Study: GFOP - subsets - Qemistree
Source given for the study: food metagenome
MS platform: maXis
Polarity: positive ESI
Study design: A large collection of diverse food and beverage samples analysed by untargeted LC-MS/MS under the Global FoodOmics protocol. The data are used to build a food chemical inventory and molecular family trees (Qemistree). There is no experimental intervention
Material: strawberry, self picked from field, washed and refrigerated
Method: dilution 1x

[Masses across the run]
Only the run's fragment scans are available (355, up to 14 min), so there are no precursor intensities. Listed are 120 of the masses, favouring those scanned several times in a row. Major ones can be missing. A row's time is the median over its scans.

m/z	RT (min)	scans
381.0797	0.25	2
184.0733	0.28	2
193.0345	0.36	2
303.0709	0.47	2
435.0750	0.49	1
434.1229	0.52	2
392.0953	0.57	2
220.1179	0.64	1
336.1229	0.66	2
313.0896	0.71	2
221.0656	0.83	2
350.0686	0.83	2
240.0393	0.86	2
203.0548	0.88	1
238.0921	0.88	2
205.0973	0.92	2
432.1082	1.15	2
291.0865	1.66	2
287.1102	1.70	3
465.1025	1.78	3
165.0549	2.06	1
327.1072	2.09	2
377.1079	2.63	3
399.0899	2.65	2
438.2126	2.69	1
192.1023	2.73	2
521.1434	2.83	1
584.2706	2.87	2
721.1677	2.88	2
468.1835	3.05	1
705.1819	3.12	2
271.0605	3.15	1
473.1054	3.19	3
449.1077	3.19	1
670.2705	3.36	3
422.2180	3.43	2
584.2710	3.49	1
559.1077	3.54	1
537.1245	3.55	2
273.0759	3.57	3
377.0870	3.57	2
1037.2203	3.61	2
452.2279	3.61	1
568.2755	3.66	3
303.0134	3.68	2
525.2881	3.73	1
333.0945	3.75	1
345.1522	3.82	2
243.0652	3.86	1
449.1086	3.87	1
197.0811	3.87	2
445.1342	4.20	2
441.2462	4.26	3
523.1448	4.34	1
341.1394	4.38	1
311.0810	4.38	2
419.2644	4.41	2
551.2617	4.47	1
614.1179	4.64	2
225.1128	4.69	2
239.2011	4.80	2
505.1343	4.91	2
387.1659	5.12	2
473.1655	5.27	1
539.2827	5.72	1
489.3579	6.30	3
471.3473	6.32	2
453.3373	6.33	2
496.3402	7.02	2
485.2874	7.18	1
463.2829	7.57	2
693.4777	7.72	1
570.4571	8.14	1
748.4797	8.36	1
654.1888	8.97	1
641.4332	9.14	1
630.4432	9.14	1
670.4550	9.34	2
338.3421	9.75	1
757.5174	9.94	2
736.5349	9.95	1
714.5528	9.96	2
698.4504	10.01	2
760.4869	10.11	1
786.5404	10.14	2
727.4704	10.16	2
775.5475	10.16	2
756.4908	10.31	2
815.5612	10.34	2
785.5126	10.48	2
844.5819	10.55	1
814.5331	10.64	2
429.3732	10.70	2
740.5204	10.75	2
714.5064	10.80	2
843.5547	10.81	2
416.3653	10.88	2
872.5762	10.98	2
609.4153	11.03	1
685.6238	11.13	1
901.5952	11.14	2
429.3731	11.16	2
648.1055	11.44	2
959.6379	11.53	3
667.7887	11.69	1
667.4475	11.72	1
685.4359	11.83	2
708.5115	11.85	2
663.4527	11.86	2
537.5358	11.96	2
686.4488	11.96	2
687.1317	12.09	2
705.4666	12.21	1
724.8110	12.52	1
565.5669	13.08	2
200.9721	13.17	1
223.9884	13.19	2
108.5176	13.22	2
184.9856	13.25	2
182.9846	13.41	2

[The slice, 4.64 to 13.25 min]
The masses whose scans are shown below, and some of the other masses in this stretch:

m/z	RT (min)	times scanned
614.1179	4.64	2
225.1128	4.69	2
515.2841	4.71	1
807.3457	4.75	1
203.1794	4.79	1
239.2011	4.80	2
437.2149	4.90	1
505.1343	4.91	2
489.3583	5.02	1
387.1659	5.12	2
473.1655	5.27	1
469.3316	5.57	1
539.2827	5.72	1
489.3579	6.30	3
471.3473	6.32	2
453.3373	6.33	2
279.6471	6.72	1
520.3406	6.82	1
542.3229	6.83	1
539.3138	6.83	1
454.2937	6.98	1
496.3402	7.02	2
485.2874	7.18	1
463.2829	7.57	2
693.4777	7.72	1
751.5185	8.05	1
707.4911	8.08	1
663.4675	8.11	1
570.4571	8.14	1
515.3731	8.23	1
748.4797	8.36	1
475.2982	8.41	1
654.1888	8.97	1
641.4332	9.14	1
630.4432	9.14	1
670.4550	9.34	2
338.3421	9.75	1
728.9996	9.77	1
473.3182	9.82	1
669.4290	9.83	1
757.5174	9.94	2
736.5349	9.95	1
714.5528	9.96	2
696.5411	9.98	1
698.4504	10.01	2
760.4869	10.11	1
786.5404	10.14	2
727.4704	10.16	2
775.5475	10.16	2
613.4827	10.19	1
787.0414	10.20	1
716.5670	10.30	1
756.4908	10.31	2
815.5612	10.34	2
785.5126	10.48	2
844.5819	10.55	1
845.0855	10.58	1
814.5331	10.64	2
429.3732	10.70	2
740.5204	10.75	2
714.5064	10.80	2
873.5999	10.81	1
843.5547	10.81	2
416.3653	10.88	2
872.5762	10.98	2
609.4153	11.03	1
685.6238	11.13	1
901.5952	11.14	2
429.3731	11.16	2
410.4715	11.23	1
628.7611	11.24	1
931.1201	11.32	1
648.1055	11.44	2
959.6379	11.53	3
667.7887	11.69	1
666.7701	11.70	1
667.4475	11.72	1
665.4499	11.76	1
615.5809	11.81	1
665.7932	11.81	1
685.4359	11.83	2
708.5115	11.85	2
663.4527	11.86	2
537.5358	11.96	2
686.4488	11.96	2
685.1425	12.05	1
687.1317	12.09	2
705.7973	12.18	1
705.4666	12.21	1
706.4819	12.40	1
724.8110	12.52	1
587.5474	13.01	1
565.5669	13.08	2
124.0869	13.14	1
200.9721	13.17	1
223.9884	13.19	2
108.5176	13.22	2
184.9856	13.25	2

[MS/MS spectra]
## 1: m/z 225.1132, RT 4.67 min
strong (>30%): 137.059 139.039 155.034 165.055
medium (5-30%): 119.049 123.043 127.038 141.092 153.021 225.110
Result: [M+H]+ of C12H16O4; best candidate, uncertain: 2,4,6-trihydroxyphenylhexan-1-one, CCCCCC(=O)c1c(O)cc(O)cc1O. Class: Organooxygen compounds.
Candidates for C12H16O4 [M+H]+, with the chance of each:
  0.62 2,4,6-trihydroxyphenylhexan-1-one, CCCCCC(=O)c1c(O)cc(O)cc1O
  0.38 something else
Peak assignments:
  119.049: C8H7O+
  123.043: C7H7O2+
  137.059: C8H9O2+ loss of C4H8O2
  139.039: C7H7O3+ loss of C5H10O
  141.092: C8H13O2+ loss of C4H4O2
  155.034: C7H7O4+ loss of C5H10
  165.055: C9H9O3+ loss of C3H8O
  225.110: C12H17O4+ (precursor)

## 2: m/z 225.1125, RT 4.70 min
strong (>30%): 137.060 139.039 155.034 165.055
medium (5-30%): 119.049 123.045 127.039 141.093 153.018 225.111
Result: [M+H]+ of C12H16O4; best candidate, uncertain: 2,4,6-trihydroxyphenylhexan-1-one, CCCCCC(=O)c1c(O)cc(O)cc1O. Class: Organooxygen compounds.
Candidates for C12H16O4 [M+H]+, with the chance of each:
  0.62 2,4,6-trihydroxyphenylhexan-1-one, CCCCCC(=O)c1c(O)cc(O)cc1O
  0.38 something else
Peak assignments:
  119.049: C8H7O+
  123.045: C7H7O2+
  127.039: C6H7O3+ loss of C6H10O
  137.060: C8H9O2+ loss of C4H8O2
  139.039: C7H7O3+ loss of C5H10O
  153.018: C7H5O4+ loss of C5H12
  155.034: C7H7O4+ loss of C5H10
  165.055: C9H9O3+ loss of C3H8O
  225.111: C12H17O4+ (precursor)

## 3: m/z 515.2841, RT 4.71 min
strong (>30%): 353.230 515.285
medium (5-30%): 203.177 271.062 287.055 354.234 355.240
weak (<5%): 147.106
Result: Ion C24H44NaO10+, likely [M+Na]+ of C24H44O10; structure open.
Peak assignments:
  353.230: C18H34NaO5+
  515.285: C24H44NaO10+ (precursor)

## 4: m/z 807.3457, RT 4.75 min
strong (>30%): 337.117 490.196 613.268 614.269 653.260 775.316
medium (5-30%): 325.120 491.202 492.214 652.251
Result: Ion C41H51N4O13+, likely [M+H]+ of C41H50N4O13; structure open.
Candidates for C41H50N4O13 [M+H]+, with the chance of each:
  0.50 C=CC1=C(C)C(Cc2[nH]c(C3c4[nH]c(Cc5[nH]c(C=O)c(C)c5CCOC5OC(CO)C(O)C(O)C5O)c(C)c4C(=O)C3C(=O)OC)c(CCC(=O)O)c2C)NC1=O
  0.50 something else
Peak assignments:
  325.120: C21H15N3O+•
  337.117: C19H17N2O4+
  490.196: C27H28N3O6+
  491.202: C24H31N2O9+
  492.214: C27H30N3O6+
  652.251: C33H38N3O11+
  653.260: C35H41O12+
  775.316: C40H47N4O12+ loss of CH4O

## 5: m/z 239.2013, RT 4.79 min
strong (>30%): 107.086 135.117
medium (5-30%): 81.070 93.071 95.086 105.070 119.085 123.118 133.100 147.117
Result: Composition C15H27O2+; not identified further.
Peak assignments:
  81.070: C6H9+
  95.086: C7H11+
  105.070: C8H9+
  107.086: C8H11+
  119.085: C9H11+
  135.117: C10H15+

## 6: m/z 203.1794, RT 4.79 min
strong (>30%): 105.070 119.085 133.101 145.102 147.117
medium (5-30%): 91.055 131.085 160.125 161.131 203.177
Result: Composition C15H23+; not identified further.
Peak assignments:
  91.055: C7H7+
  105.070: C8H9+ loss of C7H14
  119.085: C9H11+ loss of C6H12
  131.085: C10H11+ loss of C5H12
  133.101: C10H13+ loss of C5H10
  145.102: C11H13+ loss of C4H10
  147.117: C11H15+ loss of C4H8
  160.125: C12H16+•
  203.177: C15H23+ (precursor)

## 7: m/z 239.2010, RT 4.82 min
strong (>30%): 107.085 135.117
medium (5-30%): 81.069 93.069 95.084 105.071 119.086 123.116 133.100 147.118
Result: Composition C15H27O2+; not identified further.
Peak assignments:
  81.069: C6H9+
  93.069: C7H9+
  107.085: C8H11+
  119.086: C9H11+
  123.116: C9H15+
  135.117: C10H15+

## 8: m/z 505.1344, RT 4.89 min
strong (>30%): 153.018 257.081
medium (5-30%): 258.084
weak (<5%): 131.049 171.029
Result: Composition C24H25O12+; not identified further.
Peak assignments:
  131.049: C9H7O+
  153.018: C7H5O4+
  171.029: C7H7O5+
  257.081: C15H13O4+

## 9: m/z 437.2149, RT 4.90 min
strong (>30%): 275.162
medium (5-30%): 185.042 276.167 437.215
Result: Ion C21H34NaO8+, likely [M+Na]+ of C21H34O8; structure open.
Peak assignments:
  185.042: C6H10NaO5+
  275.162: C15H24NaO3+
  437.215: C21H34NaO8+ (precursor)

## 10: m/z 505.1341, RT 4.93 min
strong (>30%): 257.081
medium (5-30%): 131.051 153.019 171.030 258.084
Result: Composition C24H25O12+; not identified further.
Peak assignments:
  153.019: C7H5O4+
  257.081: C15H13O4+

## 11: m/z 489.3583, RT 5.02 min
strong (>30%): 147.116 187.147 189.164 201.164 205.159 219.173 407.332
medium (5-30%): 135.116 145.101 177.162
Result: Formula C30H48O5, ion [M+H]+. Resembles euscaphic acid (C1(O)CC2(C)C(CCC3(C)C2CC=C2C4C(C(=O)O)(CCC(C)C4(C)O)CCC23C)C(C)(C)C1O) but not peak for peak; possibly an isomer.
Peak assignments:
  145.101: C11H13+
  147.116: C11H15+
  187.147: C14H19+
  189.164: C14H21+
  201.164: C15H21+
  205.159: C14H21O+
  407.332: C29H43O+

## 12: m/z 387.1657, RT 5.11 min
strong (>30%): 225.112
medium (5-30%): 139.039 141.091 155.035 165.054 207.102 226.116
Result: Ion C18H27O9+, likely [M+H]+ of C18H26O9; structure open. Class: Organooxygen compounds.
Peak assignments:
  139.039: C7H7O3+
  141.091: C8H13O2+
  155.035: C7H7O4+
  165.054: C9H9O3+
  207.102: C12H15O3+
  225.112: C12H17O4+

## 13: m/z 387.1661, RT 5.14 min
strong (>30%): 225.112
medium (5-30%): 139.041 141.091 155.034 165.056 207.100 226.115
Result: Losses from the precursor: C6H10O5 to 225.112. Small ions: 155.034 C7H7O4+, 141.091 C8H13O2+. No confident formula. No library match.

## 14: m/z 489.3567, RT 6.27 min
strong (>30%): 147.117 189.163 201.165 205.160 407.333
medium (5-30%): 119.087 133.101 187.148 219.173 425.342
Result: Neutral formula C30H48O5 ([M+H]+); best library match euscaphic acid, SMILES C(=O)(O)C12CCC(C)C(C)(O)C1C1=CCC3C4(C)CC(O)C(O)C(C)(C)C4CCC3(C)C1(C)CC2. Ambiguous: arjunic acid (CC1(C)CCC2(C(=O)O)CCC3(C)C(=CCC4C5(C)CC(O)C(O)C(C)(C)C5CCC43C)C2C1O) fits too.
Peak assignments:
  133.101: C10H13+
  147.117: C11H15+
  187.148: C14H19+
  189.163: C14H21+
  201.165: C15H21+
  425.342: C29H45O2+ loss of CH2O2 + H2O

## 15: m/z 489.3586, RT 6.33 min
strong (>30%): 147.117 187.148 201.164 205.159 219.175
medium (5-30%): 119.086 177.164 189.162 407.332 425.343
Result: [M+H]+ of euscaphic acid (C30H48O5); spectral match. CC1CCC2(C(=O)O)CCC3(C)C(=CCC4C5(C)CC(O)C(O)C(C)(C)C5CCC43C)C2C1(C)O The spectrum does not separate it from arjunic acid (CC1(C)CCC2(C(=O)O)CCC3(C)C(=CCC4C5(C)CC(O)C(O)C(C)(C)C5CCC43C)C2C1O).
Peak assignments:
  119.086: C9H11+
  147.117: C11H15+
  177.164: C13H21+
  187.148: C14H19+
  201.164: C15H21+
  205.159: C14H21O+
  219.175: C15H23O+
  407.332: C29H43O+

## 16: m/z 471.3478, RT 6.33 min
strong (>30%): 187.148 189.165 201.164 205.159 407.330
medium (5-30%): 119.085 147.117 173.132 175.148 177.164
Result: Comes out with scan 14, and together they fit one molecule, C30H48O5, as [M+H]+ there and [M+H-H2O]+ here. The ion is then C30H47O4+.
Peak assignments:
  147.117: C11H15+
  173.132: C13H17+
  175.148: C13H19+
  177.164: C13H21+
  187.148: C14H19+
  201.164: C15H21+
  205.159: C14H21O+
  407.330: C29H43O+ loss of CH2O2 + H2O

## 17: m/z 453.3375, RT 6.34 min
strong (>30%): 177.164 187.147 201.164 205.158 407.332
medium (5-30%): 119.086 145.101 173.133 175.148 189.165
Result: Elutes with scan 14, and the two masses fit one molecule, C30H48O5, as [M+H]+ there and [M+H-2H2O]+ here. That would make the ion C30H45O3+.
Peak assignments:
  119.086: C9H11+
  145.101: C11H13+
  173.133: C13H17+
  175.148: C13H19+
  177.164: C13H21+
  187.147: C14H19+
  201.164: C15H21+
  205.158: C14H21O+
  407.332: C29H43O+ loss of CH2O2

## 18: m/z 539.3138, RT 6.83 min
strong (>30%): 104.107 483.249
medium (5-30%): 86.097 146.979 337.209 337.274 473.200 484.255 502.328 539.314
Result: Best ion formula, uncertain: C29H48O7P+. This ion alone may not settle the call.

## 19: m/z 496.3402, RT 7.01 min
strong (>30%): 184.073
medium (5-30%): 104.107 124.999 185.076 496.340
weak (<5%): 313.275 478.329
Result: lysophosphatidylcholine; LPC 16:0; C24H50NO7P; [M+H]+.
Peak assignments:
  104.107: C5H14NO+
  124.999: C2H6O4P+
  184.073: C5H15NO4P+
  313.275: C19H37O3+
  478.329: C24H49NO6P+ loss of H2O
  496.340: C24H51NO7P+ (precursor)

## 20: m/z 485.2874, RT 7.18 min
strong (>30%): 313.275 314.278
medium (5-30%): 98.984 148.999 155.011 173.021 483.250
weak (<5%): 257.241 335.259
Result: Likely the lipid LPG 16:0 (C22H45O9P, [M+H]+).

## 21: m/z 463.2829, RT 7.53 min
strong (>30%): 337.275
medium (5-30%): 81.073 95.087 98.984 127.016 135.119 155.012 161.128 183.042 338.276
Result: Ion C23H44O7P+, likely [M+H]+ of C23H43O7P; structure open. Class: Glycerophospholipids. This scan alone may not settle the call.
Candidates for C23H43O7P [M+H]+, with the chance of each:
  0.45 CCCCCC=CCC=CCCCCCCCC(=O)OCC(O)COP(=O)(O)OCC
  0.04 CCCCCC=CCC=CCCCCCCCC(=O)OCC(O)COP(=O)(OC)OC (in silico)
  0.03 CCCCCC=CCC=CCCCCCCCC(=O)OC(CO)COP(=O)(O)OCC (in silico)
  0.48 something else
Peak assignments:
  98.984: H4O4P+
  127.016: C2H8O4P+
  183.042: C5H12O5P+
  337.275: C21H37O3+

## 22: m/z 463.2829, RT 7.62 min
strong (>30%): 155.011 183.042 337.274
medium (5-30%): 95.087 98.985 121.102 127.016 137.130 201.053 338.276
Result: Tentatively CCCCCC=CCC=CCCCCCCCC(=O)OCC(O)COP(=O)(O)OCC or a related isomer (C23H43O7P, [M+H]+). Class: Glycerophospholipids.
Candidates for C23H43O7P [M+H]+, with the chance of each:
  0.41 CCCCCC=CCC=CCCCCCCCC(=O)OCC(O)COP(=O)(O)OCC
  0.05 CCCCCC=CCC=CCCCCCCCC(=O)OC(CO)COP(=O)(O)OCC (in silico)
  0.54 something else
Peak assignments:
  98.985: H4O4P+
  121.102: C9H13+
  127.016: C2H8O4P+
  155.011: C3H8O5P+
  183.042: C5H12O5P+
  201.053: C5H14O6P+
  337.274: C21H37O3+

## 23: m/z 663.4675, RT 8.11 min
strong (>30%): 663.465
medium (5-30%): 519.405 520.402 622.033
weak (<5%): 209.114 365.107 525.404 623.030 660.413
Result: Best ion formula, uncertain: C33H68NaO11+. This ion alone may not settle the call.

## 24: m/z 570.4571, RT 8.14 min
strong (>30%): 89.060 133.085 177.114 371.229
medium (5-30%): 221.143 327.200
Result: Best ion formula, uncertain: C29H64NO9+. This scan alone may not settle the call.
Peak assignments:
  89.060: C4H9O2+
  133.085: C6H13O3+
  327.200: C14H31O8+

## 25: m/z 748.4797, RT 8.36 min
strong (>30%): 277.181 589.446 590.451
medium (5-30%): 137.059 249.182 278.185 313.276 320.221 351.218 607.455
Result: Best ion formula, uncertain: C38H71NO11P+.
Peak assignments:
  137.059: C8H9O2+
  277.181: C17H25O3+
  313.276: C22H35N+•
  351.218: C20H31O5+
  589.446: C36H61O6+
  607.455: C36H63O7+

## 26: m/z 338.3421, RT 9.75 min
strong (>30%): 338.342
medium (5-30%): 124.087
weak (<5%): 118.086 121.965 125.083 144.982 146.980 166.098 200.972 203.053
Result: Composition C22H44NO+; not identified further. This scan alone may not settle the call.

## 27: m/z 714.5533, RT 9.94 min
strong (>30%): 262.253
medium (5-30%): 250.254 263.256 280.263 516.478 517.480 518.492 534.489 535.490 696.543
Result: A weak lead: HexCer 34:2;O3, C40H75NO9, [M+H]+.
Peak assignments:
  250.254: C17H32N+
  262.253: C18H32N+
  280.263: C18H34NO+
  516.478: C34H62NO2+
  518.492: C34H64NO2+
  534.489: C34H64NO3+
  696.543: C40H74NO8+ loss of H2O

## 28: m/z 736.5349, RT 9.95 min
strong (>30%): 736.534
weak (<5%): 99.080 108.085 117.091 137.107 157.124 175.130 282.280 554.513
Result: Appears at about the same time as scan 27, and the two masses fit one molecule, C40H75NO9, as [M+H]+ there and [M+Na]+ here. That would make the ion C40H75NNaO9+.

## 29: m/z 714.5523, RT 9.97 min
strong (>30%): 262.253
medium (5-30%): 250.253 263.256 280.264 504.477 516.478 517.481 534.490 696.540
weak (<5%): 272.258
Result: A weak lead: HexCer 34:2;O3, C40H75NO9, [M+H]+.
Peak assignments:
  250.253: C17H32N+
  262.253: C18H32N+
  272.258: C16H34NO2+
  280.264: C18H34NO+
  504.477: C33H62NO2+
  516.478: C34H62NO2+
  534.490: C34H64NO3+
  696.540: C40H74NO8+ loss of H2O

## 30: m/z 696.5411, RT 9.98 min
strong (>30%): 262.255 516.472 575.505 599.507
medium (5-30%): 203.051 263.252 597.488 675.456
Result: Composition C40H74NO8+; not identified further. This scan alone may not settle the call.

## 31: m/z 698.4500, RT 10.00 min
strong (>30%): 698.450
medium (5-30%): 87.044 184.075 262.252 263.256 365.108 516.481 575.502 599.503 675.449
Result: Small ions: 87.044 C4H7O2+. No confident formula. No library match.

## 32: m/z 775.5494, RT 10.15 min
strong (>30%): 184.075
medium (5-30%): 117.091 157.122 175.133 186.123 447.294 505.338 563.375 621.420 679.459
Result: Small ions: 157.122 C9H17O2+, 117.091 C6H13O2+. No confident formula. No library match.

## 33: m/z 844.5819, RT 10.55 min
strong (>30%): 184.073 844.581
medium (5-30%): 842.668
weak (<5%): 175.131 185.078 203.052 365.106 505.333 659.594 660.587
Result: Best ion formula, uncertain: C47H84NNaO8P+. This ion alone may not settle the call.
Peak assignments:
  659.594: C41H80NaO4+
  844.581: C47H84NNaO8P+ (precursor)

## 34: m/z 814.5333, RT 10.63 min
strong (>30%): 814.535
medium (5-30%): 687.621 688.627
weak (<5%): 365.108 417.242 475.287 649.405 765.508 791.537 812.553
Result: Best ion formula, uncertain: C45H78NNaO8P+. This ion alone may not settle the call.

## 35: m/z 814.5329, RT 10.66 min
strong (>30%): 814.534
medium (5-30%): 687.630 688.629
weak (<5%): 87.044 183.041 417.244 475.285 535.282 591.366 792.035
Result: Best ion formula, uncertain: C45H78NNaO8P+. This ion alone may not settle the call.

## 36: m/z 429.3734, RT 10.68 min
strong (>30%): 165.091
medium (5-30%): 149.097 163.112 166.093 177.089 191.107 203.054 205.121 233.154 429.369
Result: Composition C29H49O2+; not identified further. This scan alone may not settle the call.
Peak assignments:
  149.097: C10H13O+
  163.112: C11H15O+
  165.091: C10H13O2+
  191.107: C12H15O2+
  205.121: C13H17O2+
  233.154: C15H21O2+
  429.369: C29H49O2+ (precursor)

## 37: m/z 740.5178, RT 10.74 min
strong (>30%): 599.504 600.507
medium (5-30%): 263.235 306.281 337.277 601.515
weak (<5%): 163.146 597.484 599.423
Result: A weak lead: PE 34:1, C39H76NO8P, [M+Na]+. This ion alone may not settle the call.
Peak assignments:
  263.235: C16H32NaO+
  599.423: C37H60O4P+
  601.515: C37H70NaO4+

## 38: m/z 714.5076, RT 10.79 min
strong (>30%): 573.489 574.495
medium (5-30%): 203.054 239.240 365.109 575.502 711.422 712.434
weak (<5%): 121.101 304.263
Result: PE 34:3, C39H72NO8P, [M+H]+; phosphatidylethanolamine by its class-specific fragments.
Peak assignments:
  121.101: C9H13+
  304.263: C20H34NO+
  573.489: C37H65O4+
  575.502: C37H67O4+

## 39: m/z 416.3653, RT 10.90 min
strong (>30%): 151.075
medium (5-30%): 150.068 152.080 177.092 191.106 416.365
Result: Ranked ion formulas (unconfirmed): C24H51NO2P+ 0.16. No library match.

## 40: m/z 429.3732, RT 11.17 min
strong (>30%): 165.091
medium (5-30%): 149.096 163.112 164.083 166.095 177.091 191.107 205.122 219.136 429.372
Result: Ion C29H49O2+, likely [M+H]+ of C29H48O2; structure open.
Peak assignments:
  149.096: C10H13O+
  163.112: C11H15O+
  164.083: C10H12O2+•
  165.091: C10H13O2+
  177.091: C11H13O2+
  191.107: C12H15O2+
  205.122: C13H17O2+
  429.372: C29H49O2+ (precursor)

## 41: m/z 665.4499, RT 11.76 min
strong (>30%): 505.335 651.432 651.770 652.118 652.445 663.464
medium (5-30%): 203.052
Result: Best ion formula, uncertain: C42H64O4P+. The selected precursor is its M+2 isotope peak.

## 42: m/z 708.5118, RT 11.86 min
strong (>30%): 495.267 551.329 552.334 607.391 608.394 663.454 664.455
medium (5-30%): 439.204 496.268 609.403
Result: Losses from the precursor: C2H7N to 663.454. Ranked ion formulas (unconfirmed): C44H71NO4P+ 0.10. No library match.

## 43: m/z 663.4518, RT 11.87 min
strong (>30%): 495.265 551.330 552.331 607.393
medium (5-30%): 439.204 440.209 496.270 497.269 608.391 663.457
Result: Putatively Tris(2,4-di-tert-butylphenyl)phosphate (C42H63O4P, [M+H]+): CC(C)(C)c1ccc(OP(=O)(Oc2ccc(C(C)(C)C)cc2C(C)(C)C)Oc2ccc(C(C)(C)C)cc2C(C)(C)C)c(C(C)(C)C)c1.
Peak assignments:
  439.204: C26H32O4P+
  495.265: C30H40O4P+
  551.330: C34H48O4P+
  607.393: C38H56O4P+ loss of C4H8
  663.457: C42H64O4P+ (precursor)

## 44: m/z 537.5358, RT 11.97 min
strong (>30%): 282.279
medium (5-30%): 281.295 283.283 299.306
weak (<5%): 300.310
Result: Tentatively N-[2-(hexadecanoylamino)ethyl]hexadecanamide, CCCCCCCCCCCCCCCC(=O)NCCNC(=O)CCCCCCCCCCCCCCC or a related isomer (C34H68N2O2, [M+H]+).
Peak assignments:
  281.295: C18H37N2+
  282.279: C18H36NO+
  299.306: C18H39N2O+

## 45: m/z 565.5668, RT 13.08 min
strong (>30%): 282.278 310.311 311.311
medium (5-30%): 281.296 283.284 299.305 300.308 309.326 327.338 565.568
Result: Tentatively N-[2-(hexadecanoylamino)ethyl]octadecanamide, CCCCCCCCCCCCCCCCCC(=O)NCCNC(=O)CCCCCCCCCCCCCCC or a related isomer (C36H72N2O2, [M+H]+).
Peak assignments:
  281.296: C18H37N2+
  282.278: C18H36NO+
  299.305: C18H39N2O+
  309.326: C20H41N2+
  310.311: C20H40NO+
  327.338: C20H43N2O+
  565.568: C36H73N2O2+ (precursor)

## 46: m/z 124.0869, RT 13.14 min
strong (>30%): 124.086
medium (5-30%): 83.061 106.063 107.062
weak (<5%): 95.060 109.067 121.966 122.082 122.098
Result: Best ion formula, uncertain: C6H10N3+.

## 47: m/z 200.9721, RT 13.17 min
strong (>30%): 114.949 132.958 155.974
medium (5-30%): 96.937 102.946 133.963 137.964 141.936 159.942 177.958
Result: Likely inorganic or metal-containing ion.

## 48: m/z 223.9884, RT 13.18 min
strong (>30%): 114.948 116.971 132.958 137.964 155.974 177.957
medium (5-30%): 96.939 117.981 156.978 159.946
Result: Likely inorganic or metal-containing ion.

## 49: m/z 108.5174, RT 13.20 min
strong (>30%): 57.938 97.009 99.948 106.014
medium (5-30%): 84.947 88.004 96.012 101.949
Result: Likely inorganic or metal-containing ion. This scan alone may not settle the call.

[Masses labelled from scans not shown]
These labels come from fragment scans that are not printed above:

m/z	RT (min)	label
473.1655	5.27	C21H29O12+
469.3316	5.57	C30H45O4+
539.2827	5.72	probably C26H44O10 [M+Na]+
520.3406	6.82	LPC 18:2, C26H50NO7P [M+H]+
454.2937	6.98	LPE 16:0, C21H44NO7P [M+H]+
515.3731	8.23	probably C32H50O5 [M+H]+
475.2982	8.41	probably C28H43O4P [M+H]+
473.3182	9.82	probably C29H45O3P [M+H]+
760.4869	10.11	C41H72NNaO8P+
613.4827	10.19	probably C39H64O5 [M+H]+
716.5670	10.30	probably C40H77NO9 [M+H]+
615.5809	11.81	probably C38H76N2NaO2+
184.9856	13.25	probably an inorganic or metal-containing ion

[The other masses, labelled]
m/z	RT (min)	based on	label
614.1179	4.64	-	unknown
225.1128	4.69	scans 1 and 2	tentatively 2,4,6-trihydroxyphenylhexan-1-one, C12H16O4 [M+H]+
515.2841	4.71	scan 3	probably C24H44O10 [M+Na]+
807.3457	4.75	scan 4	probably C41H50N4O13 [M+H]+
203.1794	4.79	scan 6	C15H23+
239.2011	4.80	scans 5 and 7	C15H27O2+
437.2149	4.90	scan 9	probably C21H34O8 [M+Na]+
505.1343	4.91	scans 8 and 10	C24H25O12+
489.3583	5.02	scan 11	tentatively euscaphic acid or an isomer, C30H48O5 [M+H]+
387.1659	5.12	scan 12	probably C18H26O9 [M+H]+
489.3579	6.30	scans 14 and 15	putatively euscaphic acid or an isomer, C30H48O5 [M+H]+
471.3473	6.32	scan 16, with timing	probably [M+H-H2O]+ of the molecule that gives 489.3579 (putatively euscaphic acid or an isomer)
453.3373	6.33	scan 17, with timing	probably [M+H-2H2O]+ of the molecule that gives 489.3579 (putatively euscaphic acid or an isomer)
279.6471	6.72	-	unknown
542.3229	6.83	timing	probably [M+Na]+ of the molecule that gives 520.3406 (LPC 18:2)
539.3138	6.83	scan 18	tentatively C29H48O7P+
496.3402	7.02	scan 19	LPC 16:0, C24H50NO7P [M+H]+
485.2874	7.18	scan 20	likely LPG 16:0, C22H45O9P [M+H]+
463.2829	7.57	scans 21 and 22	tentatively CCCCCC=CCC=CCCCCCCCC(=O)OCC(O)COP(=O)(O)OCC or an isomer, C23H43O7P [M+H]+
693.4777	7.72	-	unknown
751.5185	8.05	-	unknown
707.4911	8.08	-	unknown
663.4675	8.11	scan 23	tentatively C33H68NaO11+
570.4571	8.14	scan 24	tentatively C29H64NO9+
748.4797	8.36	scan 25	tentatively C38H71NO11P+
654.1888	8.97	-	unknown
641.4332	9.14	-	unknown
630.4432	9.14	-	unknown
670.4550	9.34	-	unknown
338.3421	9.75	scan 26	probably C22H44NO+
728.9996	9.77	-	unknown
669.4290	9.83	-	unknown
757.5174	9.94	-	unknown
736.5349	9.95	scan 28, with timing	probably [M+Na]+ of the molecule that gives 714.5528 (tentatively HexCer 34:2;O3)
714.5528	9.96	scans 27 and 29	tentatively HexCer 34:2;O3, C40H75NO9 [M+H]+
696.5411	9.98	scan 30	probably C40H74NO8+
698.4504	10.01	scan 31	unknown
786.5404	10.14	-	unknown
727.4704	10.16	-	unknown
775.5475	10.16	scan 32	unknown
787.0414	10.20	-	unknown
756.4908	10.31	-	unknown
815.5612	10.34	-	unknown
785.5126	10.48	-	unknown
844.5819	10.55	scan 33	tentatively C47H84NNaO8P+
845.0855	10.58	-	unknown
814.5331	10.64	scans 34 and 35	tentatively C45H78NNaO8P+
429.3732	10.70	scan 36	probably C29H49O2+
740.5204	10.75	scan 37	tentatively PE 34:1, C39H76NO8P [M+Na]+
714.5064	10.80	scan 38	PE 34:3, C39H72NO8P [M+H]+
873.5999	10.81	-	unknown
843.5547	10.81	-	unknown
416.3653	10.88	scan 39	unknown
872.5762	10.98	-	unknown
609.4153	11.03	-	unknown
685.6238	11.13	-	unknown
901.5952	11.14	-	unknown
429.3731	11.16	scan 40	probably C29H48O2 [M+H]+
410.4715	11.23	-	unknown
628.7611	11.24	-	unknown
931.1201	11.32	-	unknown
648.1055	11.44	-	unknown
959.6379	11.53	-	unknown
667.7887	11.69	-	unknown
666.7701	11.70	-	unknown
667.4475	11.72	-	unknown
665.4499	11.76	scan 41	perhaps an isotope peak of C42H64O4P+
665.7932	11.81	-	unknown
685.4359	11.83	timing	probably [M+Na]+ of the molecule that gives 663.4527 (putatively Tris(2,4-di-tert-butylphenyl)phosphate), usually a lab contaminant
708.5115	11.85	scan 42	unknown
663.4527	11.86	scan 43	putatively Tris(2,4-di-tert-butylphenyl)phosphate, C42H63O4P [M+H]+, usually a lab contaminant
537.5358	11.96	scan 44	tentatively N-[2-(hexadecanoylamino)ethyl]hexadecanamide or an isomer, C34H68N2O2 [M+H]+, usually a lab contaminant
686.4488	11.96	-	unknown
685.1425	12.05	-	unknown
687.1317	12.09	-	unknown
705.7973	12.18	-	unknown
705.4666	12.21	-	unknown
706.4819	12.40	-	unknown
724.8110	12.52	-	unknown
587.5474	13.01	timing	probably [M+Na]+ of the molecule that gives 565.5669 (tentatively N-[2-(hexadecanoylamino)ethyl]octadecanamide or an isomer), usually a lab contaminant
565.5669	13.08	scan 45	tentatively N-[2-(hexadecanoylamino)ethyl]octadecanamide or an isomer, C36H72N2O2 [M+H]+, usually a lab contaminant
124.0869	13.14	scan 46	tentatively C6H10N3+
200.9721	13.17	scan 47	probably an inorganic or metal-containing ion
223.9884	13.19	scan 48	probably an inorganic or metal-containing ion
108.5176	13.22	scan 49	probably an inorganic or metal-containing ion

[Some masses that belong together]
- At 6.30 min, 3 masses probably come from one molecule, putatively euscaphic acid or an isomer (C30H48O5): 489.3579 [M+H]+, 471.3473 [M+H-H2O]+ and 453.3373 [M+H-2H2O]+.
- At 6.82 min, 2 masses probably come from one molecule, LPC 18:2 (C26H50NO7P): 520.3406 [M+H]+ and 542.3229 [M+Na]+.
- At 9.96 min, 2 masses probably come from one molecule, tentatively HexCer 34:2;O3 (C40H75NO9): 714.5528 [M+H]+ and 736.5349 [M+Na]+.
- At 11.86 min, 2 masses probably come from one molecule, putatively Tris(2,4-di-tert-butylphenyl)phosphate (C42H63O4P), usually a lab contaminant: 663.4527 [M+H]+ and 685.4359 [M+Na]+.
- At 13.08 min, 2 masses probably come from one molecule, tentatively N-[2-(hexadecanoylamino)ethyl]octadecanamide or an isomer (C36H72N2O2), usually a lab contaminant: 565.5669 [M+H]+ and 587.5474 [M+Na]+.